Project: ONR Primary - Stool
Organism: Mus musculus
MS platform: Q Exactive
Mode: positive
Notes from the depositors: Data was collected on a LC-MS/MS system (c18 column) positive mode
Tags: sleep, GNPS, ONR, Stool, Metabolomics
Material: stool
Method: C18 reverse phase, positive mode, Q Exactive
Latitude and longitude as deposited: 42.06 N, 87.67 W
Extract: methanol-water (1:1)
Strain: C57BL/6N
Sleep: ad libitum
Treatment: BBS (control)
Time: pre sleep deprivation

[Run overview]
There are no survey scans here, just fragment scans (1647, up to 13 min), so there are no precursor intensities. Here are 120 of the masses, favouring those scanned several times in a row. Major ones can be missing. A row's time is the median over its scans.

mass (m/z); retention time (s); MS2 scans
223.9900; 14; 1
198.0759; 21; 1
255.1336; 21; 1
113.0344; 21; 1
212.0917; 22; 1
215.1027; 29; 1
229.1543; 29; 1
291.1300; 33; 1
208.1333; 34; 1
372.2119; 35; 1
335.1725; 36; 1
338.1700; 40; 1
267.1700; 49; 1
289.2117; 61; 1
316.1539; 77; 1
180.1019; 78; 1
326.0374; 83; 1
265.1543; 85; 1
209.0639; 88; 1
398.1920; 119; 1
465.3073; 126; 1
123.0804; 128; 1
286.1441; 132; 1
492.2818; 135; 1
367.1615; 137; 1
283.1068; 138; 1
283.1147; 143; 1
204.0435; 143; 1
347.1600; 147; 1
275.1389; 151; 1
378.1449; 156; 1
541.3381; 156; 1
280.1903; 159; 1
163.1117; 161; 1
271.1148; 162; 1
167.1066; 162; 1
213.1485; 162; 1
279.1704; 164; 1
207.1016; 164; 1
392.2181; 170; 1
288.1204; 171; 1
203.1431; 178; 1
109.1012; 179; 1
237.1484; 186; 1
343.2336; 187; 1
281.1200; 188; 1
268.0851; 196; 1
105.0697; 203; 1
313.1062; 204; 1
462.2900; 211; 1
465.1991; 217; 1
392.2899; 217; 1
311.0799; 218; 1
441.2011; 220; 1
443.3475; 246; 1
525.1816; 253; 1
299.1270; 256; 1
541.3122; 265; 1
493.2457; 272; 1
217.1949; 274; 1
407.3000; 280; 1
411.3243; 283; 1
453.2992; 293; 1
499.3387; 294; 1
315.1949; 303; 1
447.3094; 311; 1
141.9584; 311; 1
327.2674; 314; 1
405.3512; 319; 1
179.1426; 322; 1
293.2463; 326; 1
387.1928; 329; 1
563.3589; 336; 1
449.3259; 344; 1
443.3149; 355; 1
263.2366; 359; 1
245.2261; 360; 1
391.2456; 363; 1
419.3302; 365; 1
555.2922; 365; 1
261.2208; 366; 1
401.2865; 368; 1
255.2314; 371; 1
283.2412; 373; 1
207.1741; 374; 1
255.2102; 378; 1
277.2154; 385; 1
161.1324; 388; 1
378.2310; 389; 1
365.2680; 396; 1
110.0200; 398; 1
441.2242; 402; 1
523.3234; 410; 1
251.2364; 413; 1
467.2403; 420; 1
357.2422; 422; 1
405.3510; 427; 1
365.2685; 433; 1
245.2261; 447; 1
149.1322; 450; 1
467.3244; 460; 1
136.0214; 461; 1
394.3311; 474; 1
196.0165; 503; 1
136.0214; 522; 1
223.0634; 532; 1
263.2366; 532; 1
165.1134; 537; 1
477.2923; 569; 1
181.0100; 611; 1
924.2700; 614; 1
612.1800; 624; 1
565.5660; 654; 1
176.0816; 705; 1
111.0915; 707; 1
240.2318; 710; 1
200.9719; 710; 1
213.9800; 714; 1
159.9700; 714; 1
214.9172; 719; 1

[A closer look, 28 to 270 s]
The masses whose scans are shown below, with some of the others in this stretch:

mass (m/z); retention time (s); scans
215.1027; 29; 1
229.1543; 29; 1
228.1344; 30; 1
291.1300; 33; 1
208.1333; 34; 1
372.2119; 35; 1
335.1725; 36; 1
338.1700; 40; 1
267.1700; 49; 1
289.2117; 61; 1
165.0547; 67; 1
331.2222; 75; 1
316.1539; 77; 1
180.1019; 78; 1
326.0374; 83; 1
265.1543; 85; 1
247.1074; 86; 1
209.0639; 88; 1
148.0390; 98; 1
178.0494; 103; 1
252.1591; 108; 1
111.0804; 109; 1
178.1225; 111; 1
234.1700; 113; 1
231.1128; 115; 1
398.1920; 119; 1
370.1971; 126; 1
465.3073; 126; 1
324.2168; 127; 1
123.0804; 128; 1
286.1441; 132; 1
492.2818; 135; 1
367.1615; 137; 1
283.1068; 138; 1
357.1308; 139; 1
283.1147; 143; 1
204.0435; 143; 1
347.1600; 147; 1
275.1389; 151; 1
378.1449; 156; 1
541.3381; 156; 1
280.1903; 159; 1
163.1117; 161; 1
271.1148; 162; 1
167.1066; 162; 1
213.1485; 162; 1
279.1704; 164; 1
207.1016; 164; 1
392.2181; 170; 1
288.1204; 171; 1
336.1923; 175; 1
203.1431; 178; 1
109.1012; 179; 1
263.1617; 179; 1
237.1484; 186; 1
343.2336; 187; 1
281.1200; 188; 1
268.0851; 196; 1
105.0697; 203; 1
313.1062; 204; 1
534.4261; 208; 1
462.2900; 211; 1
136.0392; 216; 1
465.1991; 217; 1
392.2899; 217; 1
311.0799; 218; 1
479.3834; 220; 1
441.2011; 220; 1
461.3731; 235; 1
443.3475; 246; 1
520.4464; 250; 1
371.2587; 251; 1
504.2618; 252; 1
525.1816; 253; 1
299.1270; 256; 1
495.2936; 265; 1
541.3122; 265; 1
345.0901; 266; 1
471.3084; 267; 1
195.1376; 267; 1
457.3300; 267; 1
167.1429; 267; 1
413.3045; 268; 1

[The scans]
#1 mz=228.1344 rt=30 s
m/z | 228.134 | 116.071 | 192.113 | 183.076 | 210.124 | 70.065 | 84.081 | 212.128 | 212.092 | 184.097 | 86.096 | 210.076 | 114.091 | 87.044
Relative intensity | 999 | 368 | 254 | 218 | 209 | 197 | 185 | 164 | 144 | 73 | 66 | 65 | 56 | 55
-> Ion formula C10H18N3O3+; adduct and structure open. Confidence 0.91.
Fragment ions: 70.065 C4H8N+ (loss of C6H10N2O3) | 84.081 C5H10N+ (loss of C5H8N2O3) | 86.096 C5H12N+ (loss of C5H6N2O3) | 87.044 C4H7O2+ (loss of C6H11N3O) | 114.091 C6H12NO+ (loss of C4H6N2O2) | 116.071 C5H10NO2+ (loss of C5H8N2O) | 183.076 C8H11N2O3+ (loss of C2H7N) | 184.097 C9H14NO3+ (loss of CH4N2) | 192.113 C10H14N3O+ (loss of 2 H2O) | 210.124 C10H16N3O2+ (loss of H2O) | 228.134 C10H18N3O3+ (precursor)

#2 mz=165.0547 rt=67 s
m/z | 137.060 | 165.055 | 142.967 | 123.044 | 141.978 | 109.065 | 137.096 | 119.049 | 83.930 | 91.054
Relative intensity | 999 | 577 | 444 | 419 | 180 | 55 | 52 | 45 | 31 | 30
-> Ion formula C9H9O3+; adduct and structure open. Confidence 0.97.
Fragment ions: 109.065 C7H9O+ (loss of C2O2) | 119.049 C8H7O+ (loss of CH2O2) | 123.044 C7H7O2+ (loss of C2H2O) | 137.060 C8H9O2+ (loss of CO) | 165.055 C9H9O3+ (precursor)

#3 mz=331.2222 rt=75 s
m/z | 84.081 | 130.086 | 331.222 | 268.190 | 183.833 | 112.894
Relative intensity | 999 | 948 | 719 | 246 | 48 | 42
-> Ion C16H31N2O5+, likely [M+H]+ of C16H30N2O5; structure open. Confidence 0.96.
Fragment ions: 84.081 C5H10N+ | 130.086 C6H12NO2+ | 268.190 C15H26NO3+ (loss of CH5NO2) | 331.222 C16H31N2O5+ (precursor)
Structure candidates for C16H30N2O5 [M+H]+, most likely first: NC(CCCCNC(=O)CCCCCCCCC(=O)O)C(=O)O (in silico) (0.12) | NCCCCC(NC(=O)CCCCCCCCC(=O)O)C(=O)O (in silico) (0.07) | other (0.81)

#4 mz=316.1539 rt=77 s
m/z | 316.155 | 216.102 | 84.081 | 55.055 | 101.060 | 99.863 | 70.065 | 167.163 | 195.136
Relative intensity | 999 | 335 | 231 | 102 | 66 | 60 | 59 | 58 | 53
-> Ion formula C18H22NO4+; adduct and structure open. Confidence 0.95.
Fragment ions: 55.055 C4H7+ | 70.065 C4H8N+ | 84.081 C5H10N+ | 101.060 C5H9O2+ | 216.102 C13H14NO2+ (loss of C5H8O2) | 316.155 C18H22NO4+ (precursor)

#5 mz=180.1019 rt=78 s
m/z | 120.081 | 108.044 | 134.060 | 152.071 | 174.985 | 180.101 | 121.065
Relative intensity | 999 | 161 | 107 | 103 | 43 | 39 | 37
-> Ion C10H14NO2+, likely [M+H]+ of C10H13NO2; structure open. Confidence 0.96.
Fragment ions: 108.044 C6H6NO+ (loss of C4H8O) | 120.081 C8H10N+ (loss of C2H4O2) | 134.060 C8H8NO+ (loss of C2H6O) | 152.071 C8H10NO2+ (loss of C2H4) | 180.101 C10H14NO2+ (precursor)
Structure candidates for C10H13NO2 [M+H]+, most likely first: N-[4-(2-hydroxyethyl)phenyl]acetamide, CC(=O)Nc1ccc(CCO)cc1 (0.06) | Methyl l-phenylalaninate, COC(=O)C(N)Cc1ccccc1 (0.04) | other (0.90)

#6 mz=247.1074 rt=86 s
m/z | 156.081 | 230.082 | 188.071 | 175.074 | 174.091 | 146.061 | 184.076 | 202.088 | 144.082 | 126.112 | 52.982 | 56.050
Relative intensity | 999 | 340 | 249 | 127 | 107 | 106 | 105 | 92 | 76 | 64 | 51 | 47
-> Ion C13H15N2O3+, likely [M+H]+ of C13H14N2O3; structure open. Confidence 0.97.
Fragment ions: 56.050 C3H6N+ (loss of C10H9NO3) | 144.082 C10H10N+ (loss of C3H5NO3) | 146.061 C9H8NO+ (loss of C4H7NO2) | 156.081 C11H10N+ (loss of C2H5NO3) | 174.091 C11H12NO+ (loss of C2H3NO2) | 184.076 C12H10NO+ (loss of CH5NO2) | 188.071 C11H10NO2+ (loss of C2H5NO) | 230.082 C13H12NO3+ (loss of NH3)
Structure candidates for C13H14N2O3 [M+H]+, most likely first: O=C(O)C1Cc2c([nH]c3ccccc23)C(CO)N1 (0.36) | N-Acetyltryptophan, CC(=O)NC(Cc1c[nH]c2ccccc12)C(=O)O (0.04) | other (0.60)

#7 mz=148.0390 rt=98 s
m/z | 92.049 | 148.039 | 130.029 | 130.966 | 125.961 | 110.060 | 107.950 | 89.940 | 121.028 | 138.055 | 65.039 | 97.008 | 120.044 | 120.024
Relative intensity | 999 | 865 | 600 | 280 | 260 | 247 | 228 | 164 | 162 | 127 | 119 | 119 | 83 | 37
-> Ion formula C8H6NO2+; adduct and structure open. Confidence 0.99.
Fragment ions: 65.039 C5H5+ (loss of C3HNO2) | 92.049 C6H6N+ (loss of C2O2) | 120.044 C7H6NO+ (loss of CO) | 121.028 C7H5O2+ (loss of HCN) | 148.039 C8H6NO2+ (precursor)
Structure candidates for C8H7NO3 [M+H-H2O]+, most likely first: Formylanthranilic acid, O=CNc1ccccc1C(=O)O (0.24) | Isatinic acid, Nc1ccccc1C(=O)C(=O)O (0.03) | other (0.73)

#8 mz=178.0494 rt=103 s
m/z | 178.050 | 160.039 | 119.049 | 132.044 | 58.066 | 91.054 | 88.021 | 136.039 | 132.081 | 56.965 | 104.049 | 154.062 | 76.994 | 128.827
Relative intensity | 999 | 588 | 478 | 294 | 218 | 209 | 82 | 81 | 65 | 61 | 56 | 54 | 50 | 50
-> Ion formula C9H8NO3+; adduct and structure open. Confidence 0.99.
Fragment ions: 91.054 C7H7+ (loss of C2HNO3) | 104.049 C7H6N+ (loss of C2H2O3) | 119.049 C8H7O+ (loss of CHNO2) | 132.044 C8H6NO+ (loss of CH2O2) | 136.039 C7H6NO2+ (loss of C2H2O) | 160.039 C9H6NO2+ (loss of H2O) | 178.050 C9H8NO3+ (precursor)

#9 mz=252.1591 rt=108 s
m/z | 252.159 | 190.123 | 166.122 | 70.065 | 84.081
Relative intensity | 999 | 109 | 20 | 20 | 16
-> Ion formula C14H22NO3+; adduct and structure open. Confidence 0.96.
Fragment ions: 70.065 C4H8N+ (loss of C10H14O3) | 84.081 C5H10N+ (loss of C9H12O3) | 166.122 C10H16NO+ (loss of C4H6O2) | 190.123 C12H16NO+ (loss of C2H6O2) | 252.159 C14H22NO3+ (precursor)

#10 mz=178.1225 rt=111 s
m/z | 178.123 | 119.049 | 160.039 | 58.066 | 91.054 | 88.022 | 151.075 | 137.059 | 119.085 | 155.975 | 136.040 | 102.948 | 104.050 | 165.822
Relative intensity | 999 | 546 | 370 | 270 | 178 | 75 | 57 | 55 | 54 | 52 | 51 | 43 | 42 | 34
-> Ion C11H16NO+, likely [M+H]+ of C11H15NO; structure open. Confidence 0.94.
Fragment ions: 58.066 C3H8N+ (loss of C8H8O) | 91.054 C7H7+ (loss of C4H9NO) | 104.050 C7H6N+ (loss of C4H10O) | 119.049 C8H7O+ (loss of C3H9N) | 119.085 C9H11+ (loss of C2H5NO) | 178.123 C11H16NO+ (precursor)

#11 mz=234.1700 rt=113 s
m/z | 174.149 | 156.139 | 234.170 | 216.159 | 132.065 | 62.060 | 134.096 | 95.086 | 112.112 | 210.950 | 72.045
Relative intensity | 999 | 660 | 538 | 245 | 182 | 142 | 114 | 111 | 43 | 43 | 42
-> Ion C11H24NO4+, likely [M+H]+ of C11H23NO4; structure open. Confidence 0.99.
Fragment ions: 62.060 C2H8NO+ (loss of C9H16O3) | 72.045 C3H6NO+ (loss of C8H18O3) | 95.086 C7H11+ | 112.112 C7H14N+ (loss of C4H10O4) | 132.065 C5H10NO3+ (loss of C6H14O) | 134.096 C9H12N+ | 156.139 C9H18NO+ (loss of C2H6O3) | 174.149 C9H20NO2+ (loss of C2H4O2) | 216.159 C11H22NO3+ (loss of H2O) | 234.170 C11H24NO4+ (precursor)
Structure candidates for C11H23NO4 [M+H]+, most likely first: CCCCCC(O)C(CC(=O)O)NCCO (in silico) (0.10) | other (0.90)

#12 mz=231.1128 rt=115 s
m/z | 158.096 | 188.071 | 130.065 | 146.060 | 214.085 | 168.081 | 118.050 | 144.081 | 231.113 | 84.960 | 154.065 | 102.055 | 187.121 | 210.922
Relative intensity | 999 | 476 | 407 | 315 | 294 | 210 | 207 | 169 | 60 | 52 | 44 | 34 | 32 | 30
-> Tetrahydroharman-3-carboxylic acid, C13H14N2O2, [M+H]+, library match (level 2). SMILES CC1NC(C(=O)O)Cc2c1[nH]c1ccccc21.
Fragment ions: 102.055 C4H8NO2+ (loss of C9H7N) | 130.065 C9H8N+ indolylmethyl (quinolinium) | 144.081 C10H10N+ (loss of C3H5NO2) | 146.060 C9H8NO+ (loss of C4H7NO) | 154.065 C11H8N+ (loss of C2H7NO2) | 158.096 C11H12N+ (loss of C2H3NO2) | 168.081 C12H10N+ (loss of CH5NO2) | 188.071 C11H10NO2+ (loss of C2H5N) | 214.085 C13H12NO2+ (loss of NH3) | 231.113 C13H15N2O2+ (precursor)

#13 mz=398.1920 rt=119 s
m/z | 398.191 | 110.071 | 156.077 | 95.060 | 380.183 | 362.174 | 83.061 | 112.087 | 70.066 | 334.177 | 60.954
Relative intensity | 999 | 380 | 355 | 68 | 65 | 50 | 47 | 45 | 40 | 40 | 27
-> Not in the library, but it fragments like 3-hydroxynonanoyl histidine (CCCCCCC(O)CC(=O)NC(Cc1c[nH]cn1)C(=O)O) offset by +86.0004 = +C3H2O3. So [M+H]+ of C18H27N3O7. The link is tentative.
Fragment ions: 83.061 C4H7N2+ | 95.060 C5H7N2+ | 110.071 C5H8N3+ | 112.087 C5H10N3+ | 156.077 C6H10N3O2+ | 334.177 C17H24N3O4+ (loss of CH2O2 + H2O) | 380.183 C18H26N3O6+ (loss of H2O) | 398.191 C18H28N3O7+ (precursor)

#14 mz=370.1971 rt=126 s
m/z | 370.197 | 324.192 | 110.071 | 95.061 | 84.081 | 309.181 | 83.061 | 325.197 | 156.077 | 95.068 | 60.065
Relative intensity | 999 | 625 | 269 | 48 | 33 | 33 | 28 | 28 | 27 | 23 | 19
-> Ion C17H28N3O6+, likely [M+H]+ of C17H27N3O6; structure open. Confidence 0.88.
Fragment ions: 83.061 C4H7N2+ | 84.081 C5H10N+ | 95.061 C5H7N2+ | 110.071 C5H8N3+ | 156.077 C6H10N3O2+ | 309.181 C16H25N2O4+ (loss of CH3NO2) | 324.192 C16H26N3O4+ (loss of CH2O2) | 370.197 C17H28N3O6+ (precursor)
Structure candidates for C17H27N3O6 [M+H]+, most likely first: O=C(O)CCCCCCCCC(O)C(=O)NC(Cc1cnc[nH]1)C(=O)O (in silico) (0.09) | O=C(O)CCCCCCCC(O)CC(=O)NC(Cc1cnc[nH]1)C(=O)O (in silico) (0.05) | other (0.86)

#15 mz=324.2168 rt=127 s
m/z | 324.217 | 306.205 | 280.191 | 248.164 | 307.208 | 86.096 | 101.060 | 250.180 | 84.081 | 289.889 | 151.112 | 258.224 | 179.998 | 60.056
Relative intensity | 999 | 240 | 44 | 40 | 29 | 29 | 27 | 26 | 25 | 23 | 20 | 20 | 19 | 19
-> Ion formula C18H30NO4+; adduct and structure open. Confidence 1.00.
Fragment ions: 84.081 C5H10N+ | 86.096 C5H12N+ | 101.060 C5H9O2+ | 151.112 C10H15O+ (loss of C8H15NO3) | 248.164 C15H22NO2+ (loss of C3H8O2) | 250.180 C15H24NO2+ (loss of C3H6O2) | 280.191 C16H26NO3+ (loss of C2H4O) | 306.205 C18H28NO3+ (loss of H2O) | 324.217 C18H30NO4+ (precursor)

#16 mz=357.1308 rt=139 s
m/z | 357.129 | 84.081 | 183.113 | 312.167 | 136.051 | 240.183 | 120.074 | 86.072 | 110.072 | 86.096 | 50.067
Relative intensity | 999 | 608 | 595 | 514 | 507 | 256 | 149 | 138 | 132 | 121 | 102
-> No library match. No confident formula. Small ions: 86.096 C5H12N+, 84.081 C5H10N+. Commonly read as 86.096 (leucine or isoleucine immonium), 84.081 (lysine or pipecolate immonium), though other structures fit.

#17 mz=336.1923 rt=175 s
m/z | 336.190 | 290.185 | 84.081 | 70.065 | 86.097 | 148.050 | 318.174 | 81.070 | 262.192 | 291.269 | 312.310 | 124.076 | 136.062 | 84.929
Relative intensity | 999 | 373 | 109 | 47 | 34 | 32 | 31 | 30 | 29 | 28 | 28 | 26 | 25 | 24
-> Tentative composition C17H26N3O4+. A better scan would help confirm this. Confidence 0.64.
Fragment ions: 70.065 C4H8N+ | 81.070 C6H9+ | 84.081 C5H10N+ | 86.097 C5H12N+ | 124.076 C7H10NO+ | 148.050 C7H6N3O+ (loss of C10H20O3) | 262.192 C15H24N3O+ (loss of C2H2O3) | 290.185 C16H24N3O2+ (loss of CH2O2) | 336.190 C17H26N3O4+ (precursor)
Structure candidates for C17H25N3O4 [M+H]+, most likely first: Ile-Gly-Phe, CCC(C)C(N)C(=O)NCC(=O)NC(Cc1ccccc1)C(=O)O (0.32) | Leu-Gly-Phe, CC(C)CC(N)C(=O)NCC(=O)NC(Cc1ccccc1)C(=O)O (0.08) | other (0.60)

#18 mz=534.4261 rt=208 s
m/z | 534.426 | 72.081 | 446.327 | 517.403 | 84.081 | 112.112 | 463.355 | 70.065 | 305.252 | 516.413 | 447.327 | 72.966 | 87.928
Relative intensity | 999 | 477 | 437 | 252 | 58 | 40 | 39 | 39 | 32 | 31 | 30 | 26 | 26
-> Ion C31H56N3O4+, likely [M+H]+ of C31H55N3O4; structure open. Confidence 0.96. Likely class: Steroids and steroid derivatives.
Fragment ions: 70.065 C4H8N+ | 72.081 C4H10N+ | 84.081 C5H10N+ | 112.112 C7H14N+ | 446.327 C27H44NO4+ (loss of C4H12N2) | 534.426 C31H56N3O4+ (precursor)
Structure candidates for C31H55N3O4 [M+H]+, most likely first: CC(CCC(=O)NCCCNCCCCN)C1CCC2C3C(=O)C(O)C4CC(O)CCC4(C)C3CCC12C (in silico) (0.13) | CC(CCC(=O)NCCCNCCCCN)C1CCC2C3C(O)CC4CC(O)CCC4(C)C3CC(=O)C12C (in silico) (0.04) | other (0.83)

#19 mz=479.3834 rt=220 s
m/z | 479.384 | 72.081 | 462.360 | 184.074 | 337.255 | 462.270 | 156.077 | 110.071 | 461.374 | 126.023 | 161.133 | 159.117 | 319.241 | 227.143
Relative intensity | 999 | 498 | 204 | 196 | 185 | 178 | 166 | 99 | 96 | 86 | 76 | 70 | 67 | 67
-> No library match. No confident formula. Neutral losses: H2O to 461.374. Small ions: 159.117 C12H15+, 72.081 C4H10N+.

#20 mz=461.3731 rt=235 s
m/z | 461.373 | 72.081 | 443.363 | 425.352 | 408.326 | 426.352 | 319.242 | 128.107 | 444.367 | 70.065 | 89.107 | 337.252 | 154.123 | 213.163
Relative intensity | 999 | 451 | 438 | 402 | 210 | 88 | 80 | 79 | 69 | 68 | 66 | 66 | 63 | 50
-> Putrescine-CA, CC(CCC(=O)NCCCCN)C1CCC2C3C(O)CC4CC(O)CCC4(C)C3CC(O)C12C or a close isomer (C28H50N2O4, [M+H-H2O]+). Confidence 0.91.
Fragment ions: 70.065 C4H8N+ | 72.081 C4H10N+ | 89.107 C4H13N2+ | 128.107 C7H14NO+ | 154.123 C9H16NO+ | 213.163 C16H21+ | 408.326 C28H42NO+ (loss of 2 H2O + NH3) | 425.352 C28H45N2O+ (loss of 2 H2O) | 443.363 C28H47N2O2+ (loss of H2O) | 461.373 C28H49N2O3+ (precursor)
Structure candidates, most likely first: Putrescine-CA, CC(CCC(=O)NCCCCN)C1CCC2C3C(O)CC4CC(O)CCC4(C)C3CC(O)C12C as [M+H-H2O]+ (0.41) | CC(CCC(=O)NCCCCN)C1CCC2C3CCC4CC(=O)CCC4(C)C3CC(O)C12C as [M+H]+ (in silico) (0.03) | other (0.56)

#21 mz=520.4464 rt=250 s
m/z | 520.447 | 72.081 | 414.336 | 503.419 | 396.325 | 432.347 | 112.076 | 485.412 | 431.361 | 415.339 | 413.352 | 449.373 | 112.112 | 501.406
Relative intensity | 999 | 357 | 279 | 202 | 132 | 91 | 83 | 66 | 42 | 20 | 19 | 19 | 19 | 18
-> Ion C31H58N3O3+, likely [M+H]+ of C31H57N3O3; structure open. Confidence 0.93.
Fragment ions: 72.081 C4H10N+ | 112.076 C6H10NO+ | 112.112 C7H14N+ | 431.361 C27H47N2O2+ (loss of C4H11NO) | 432.347 C27H46NO3+ (loss of C4H12N2) | 449.373 C27H49N2O3+ (loss of C4H9N) | 485.412 C31H53N2O2+ (loss of H2O + NH3) | 503.419 C31H55N2O3+ (loss of NH3) | 520.447 C31H58N3O3+ (precursor)
Structure candidates for C31H57N3O3 [M+H]+, most likely first: CC(CCC(=O)NCCCCNCCCN)C1CCC2C3CCC4CC(O)CCC4(C)C3CC(O)C12C (in silico) (0.05) | CC(CCC(=O)NCCCNCCCCN)C1CCC2C3CC(O)C4CC(O)CCC4(C)C3CCC12C (in silico) (0.04) | CC(CCC(=O)NCCCNCCCCN)C1CCC2C3C(O)CC4CCCCC4(C)C3CC(O)C12C (in silico) (0.03) | other (0.88)

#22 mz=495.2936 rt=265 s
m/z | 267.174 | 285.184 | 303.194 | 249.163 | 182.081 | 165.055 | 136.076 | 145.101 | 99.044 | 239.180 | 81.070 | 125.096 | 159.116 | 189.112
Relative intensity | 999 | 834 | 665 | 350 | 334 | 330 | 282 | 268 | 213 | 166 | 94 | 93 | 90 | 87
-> Ion C27H43O8+, likely [M+H]+ of C27H42O8; structure open. Confidence 0.81. Likely class: Steroids and steroid derivatives. A better scan would help confirm this.
Fragment ions: 81.070 C6H9+ | 99.044 C5H7O2+ | 125.096 C8H13O+ | 145.101 C11H13+ | 159.116 C12H15+ | 165.055 C9H9O3+ | 189.112 C9H17O4+ | 239.180 C18H23+ | 249.163 C19H21+ | 267.174 C19H23O+ | 285.184 C19H25O2+ | 303.194 C19H27O3+ (loss of C8H16O5)

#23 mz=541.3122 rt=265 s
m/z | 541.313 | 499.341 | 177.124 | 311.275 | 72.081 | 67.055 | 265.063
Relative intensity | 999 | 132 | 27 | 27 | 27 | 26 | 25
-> Tentative composition C30H46NaO7+. Another ion of the same compound would help confirm this.

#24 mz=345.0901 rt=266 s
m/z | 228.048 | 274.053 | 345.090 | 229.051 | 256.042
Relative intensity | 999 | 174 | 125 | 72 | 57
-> Ion C17H17N2O4S+, likely [M+H]+ of C17H16N2O4S; structure open. A better scan would help confirm this. Confidence 0.75.
Fragment ions: 228.048 C13H10NOS+ (loss of C4H7NO3) | 256.042 C14H10NO2S+ (loss of C3H7NO2) | 274.053 C14H12NO3S+ (loss of C3H5NO) | 345.090 C17H17N2O4S+ (precursor)

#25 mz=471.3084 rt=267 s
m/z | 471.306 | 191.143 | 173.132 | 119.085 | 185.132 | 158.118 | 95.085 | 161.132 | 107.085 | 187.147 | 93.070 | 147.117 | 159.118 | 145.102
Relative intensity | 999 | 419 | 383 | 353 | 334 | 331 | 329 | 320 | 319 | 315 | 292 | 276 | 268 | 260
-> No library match. No confident formula. Small ions: 173.132 C13H17+, 158.118 C8H16NO2+, 147.117 C11H15+, 145.102 C11H13+, 119.085 C9H11+, 107.085 C8H11+, 95.085 C7H11+, 93.070 C7H9+.

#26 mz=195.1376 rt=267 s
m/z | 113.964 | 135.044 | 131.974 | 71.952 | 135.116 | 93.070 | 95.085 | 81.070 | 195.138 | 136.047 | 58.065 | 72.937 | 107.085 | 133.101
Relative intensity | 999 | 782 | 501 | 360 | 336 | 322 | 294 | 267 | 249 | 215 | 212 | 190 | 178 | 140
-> Ion C12H19O2+, likely [M+H]+ of C12H18O2; structure open.

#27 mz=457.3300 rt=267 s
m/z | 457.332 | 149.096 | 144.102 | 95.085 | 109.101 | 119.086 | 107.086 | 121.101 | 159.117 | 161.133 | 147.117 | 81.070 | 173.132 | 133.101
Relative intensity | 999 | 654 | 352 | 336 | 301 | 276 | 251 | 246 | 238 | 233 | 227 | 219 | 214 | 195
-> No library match. No confident formula. Small ions: 173.132 C13H17+, 161.133 C12H17+, 159.117 C12H15+, 147.117 C11H15+, 144.102 C7H14NO2+, 133.101 C10H13+, 121.101 C9H13+, 119.086 C9H11+, 109.101 C8H13+, 107.086 C8H11+, 95.085 C7H11+, 81.070 C6H9+.

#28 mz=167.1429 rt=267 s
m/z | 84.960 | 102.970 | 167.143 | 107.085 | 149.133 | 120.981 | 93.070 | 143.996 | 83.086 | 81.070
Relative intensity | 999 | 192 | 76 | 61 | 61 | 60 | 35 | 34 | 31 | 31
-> Ion formula C11H19O+; adduct and structure open. Much of the strong signal is not assigned to this ion.

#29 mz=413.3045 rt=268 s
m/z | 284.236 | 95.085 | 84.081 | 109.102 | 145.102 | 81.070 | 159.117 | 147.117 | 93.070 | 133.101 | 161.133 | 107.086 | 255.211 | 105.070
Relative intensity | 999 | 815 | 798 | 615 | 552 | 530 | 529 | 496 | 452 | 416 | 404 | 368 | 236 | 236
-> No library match. No confident formula. Small ions: 161.133 C12H17+, 159.117 C12H15+, 147.117 C11H15+, 145.102 C11H13+, 133.101 C10H13+, 109.102 C8H13+, 107.086 C8H11+, 105.070 C8H9+, 95.085 C7H11+, 93.070 C7H9+, 84.081 C5H10N+, 81.070 C6H9+. Commonly read as 84.081 (lysine or pipecolate immonium), though other structures fit.

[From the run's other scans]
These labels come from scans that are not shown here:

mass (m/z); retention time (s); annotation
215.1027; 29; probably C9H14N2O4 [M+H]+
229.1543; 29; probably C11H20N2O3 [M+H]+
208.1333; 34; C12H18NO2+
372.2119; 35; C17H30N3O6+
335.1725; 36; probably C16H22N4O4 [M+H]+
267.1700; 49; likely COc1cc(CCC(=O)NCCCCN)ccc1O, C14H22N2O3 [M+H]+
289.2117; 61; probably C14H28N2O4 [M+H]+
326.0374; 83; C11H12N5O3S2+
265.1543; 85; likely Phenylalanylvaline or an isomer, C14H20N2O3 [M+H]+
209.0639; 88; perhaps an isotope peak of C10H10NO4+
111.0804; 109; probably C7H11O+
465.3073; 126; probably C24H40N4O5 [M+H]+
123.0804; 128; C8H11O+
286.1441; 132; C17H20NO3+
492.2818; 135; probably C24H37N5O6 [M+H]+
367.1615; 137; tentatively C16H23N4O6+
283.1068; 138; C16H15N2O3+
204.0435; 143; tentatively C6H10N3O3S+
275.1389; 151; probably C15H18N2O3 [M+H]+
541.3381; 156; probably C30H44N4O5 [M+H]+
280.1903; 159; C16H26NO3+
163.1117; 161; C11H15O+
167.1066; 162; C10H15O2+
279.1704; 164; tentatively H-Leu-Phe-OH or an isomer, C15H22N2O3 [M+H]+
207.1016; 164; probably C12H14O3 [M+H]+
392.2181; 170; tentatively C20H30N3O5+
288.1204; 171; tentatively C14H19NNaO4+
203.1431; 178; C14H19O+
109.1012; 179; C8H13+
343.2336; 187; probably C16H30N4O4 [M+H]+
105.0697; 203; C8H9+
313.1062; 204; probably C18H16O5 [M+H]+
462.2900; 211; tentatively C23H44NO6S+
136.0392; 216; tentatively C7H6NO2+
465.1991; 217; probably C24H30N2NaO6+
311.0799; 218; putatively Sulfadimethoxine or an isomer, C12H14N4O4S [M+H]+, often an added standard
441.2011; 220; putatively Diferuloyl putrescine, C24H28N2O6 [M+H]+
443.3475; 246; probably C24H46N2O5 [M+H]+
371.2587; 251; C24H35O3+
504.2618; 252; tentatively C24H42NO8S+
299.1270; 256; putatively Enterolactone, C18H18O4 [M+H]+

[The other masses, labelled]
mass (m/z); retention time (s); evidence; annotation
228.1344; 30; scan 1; C10H18N3O3+
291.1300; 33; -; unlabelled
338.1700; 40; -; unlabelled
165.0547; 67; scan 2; C9H9O3+
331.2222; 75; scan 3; probably C16H30N2O5 [M+H]+
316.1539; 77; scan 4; C18H22NO4+
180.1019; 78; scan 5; probably C10H13NO2 [M+H]+
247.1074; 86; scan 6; probably C13H14N2O3 [M+H]+
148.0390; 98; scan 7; C8H6NO2+
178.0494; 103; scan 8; C9H8NO3+
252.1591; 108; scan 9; C14H22NO3+
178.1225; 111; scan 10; probably C11H15NO [M+H]+
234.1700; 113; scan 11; probably C11H23NO4 [M+H]+
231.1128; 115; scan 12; putatively Tetrahydroharman-3-carboxylic acid, C13H14N2O2 [M+H]+
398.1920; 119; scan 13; probably C18H27N3O7 [M+H]+
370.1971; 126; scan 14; probably C17H27N3O6 [M+H]+
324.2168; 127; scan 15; C18H30NO4+
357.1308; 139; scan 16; unlabelled
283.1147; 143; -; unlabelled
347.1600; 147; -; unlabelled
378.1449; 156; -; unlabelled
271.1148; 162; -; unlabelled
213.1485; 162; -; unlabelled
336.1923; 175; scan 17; tentatively C17H26N3O4+
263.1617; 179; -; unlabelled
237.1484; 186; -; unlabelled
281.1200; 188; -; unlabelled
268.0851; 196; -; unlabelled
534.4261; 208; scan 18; probably C31H55N3O4 [M+H]+
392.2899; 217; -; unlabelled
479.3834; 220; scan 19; unlabelled
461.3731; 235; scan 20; Putrescine-CA or an isomer, C28H50N2O4 [M+H-H2O]+
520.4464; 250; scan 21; probably C31H57N3O3 [M+H]+
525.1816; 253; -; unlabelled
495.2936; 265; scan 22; probably C27H42O8 [M+H]+
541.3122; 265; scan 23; tentatively C30H46NaO7+
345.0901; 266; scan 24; probably C17H16N2O4S [M+H]+
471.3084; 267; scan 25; unlabelled
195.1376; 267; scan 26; probably C12H18O2 [M+H]+
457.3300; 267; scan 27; unlabelled
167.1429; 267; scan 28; probably C11H19O+ (the spectrum may be mixed)
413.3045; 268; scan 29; unlabelled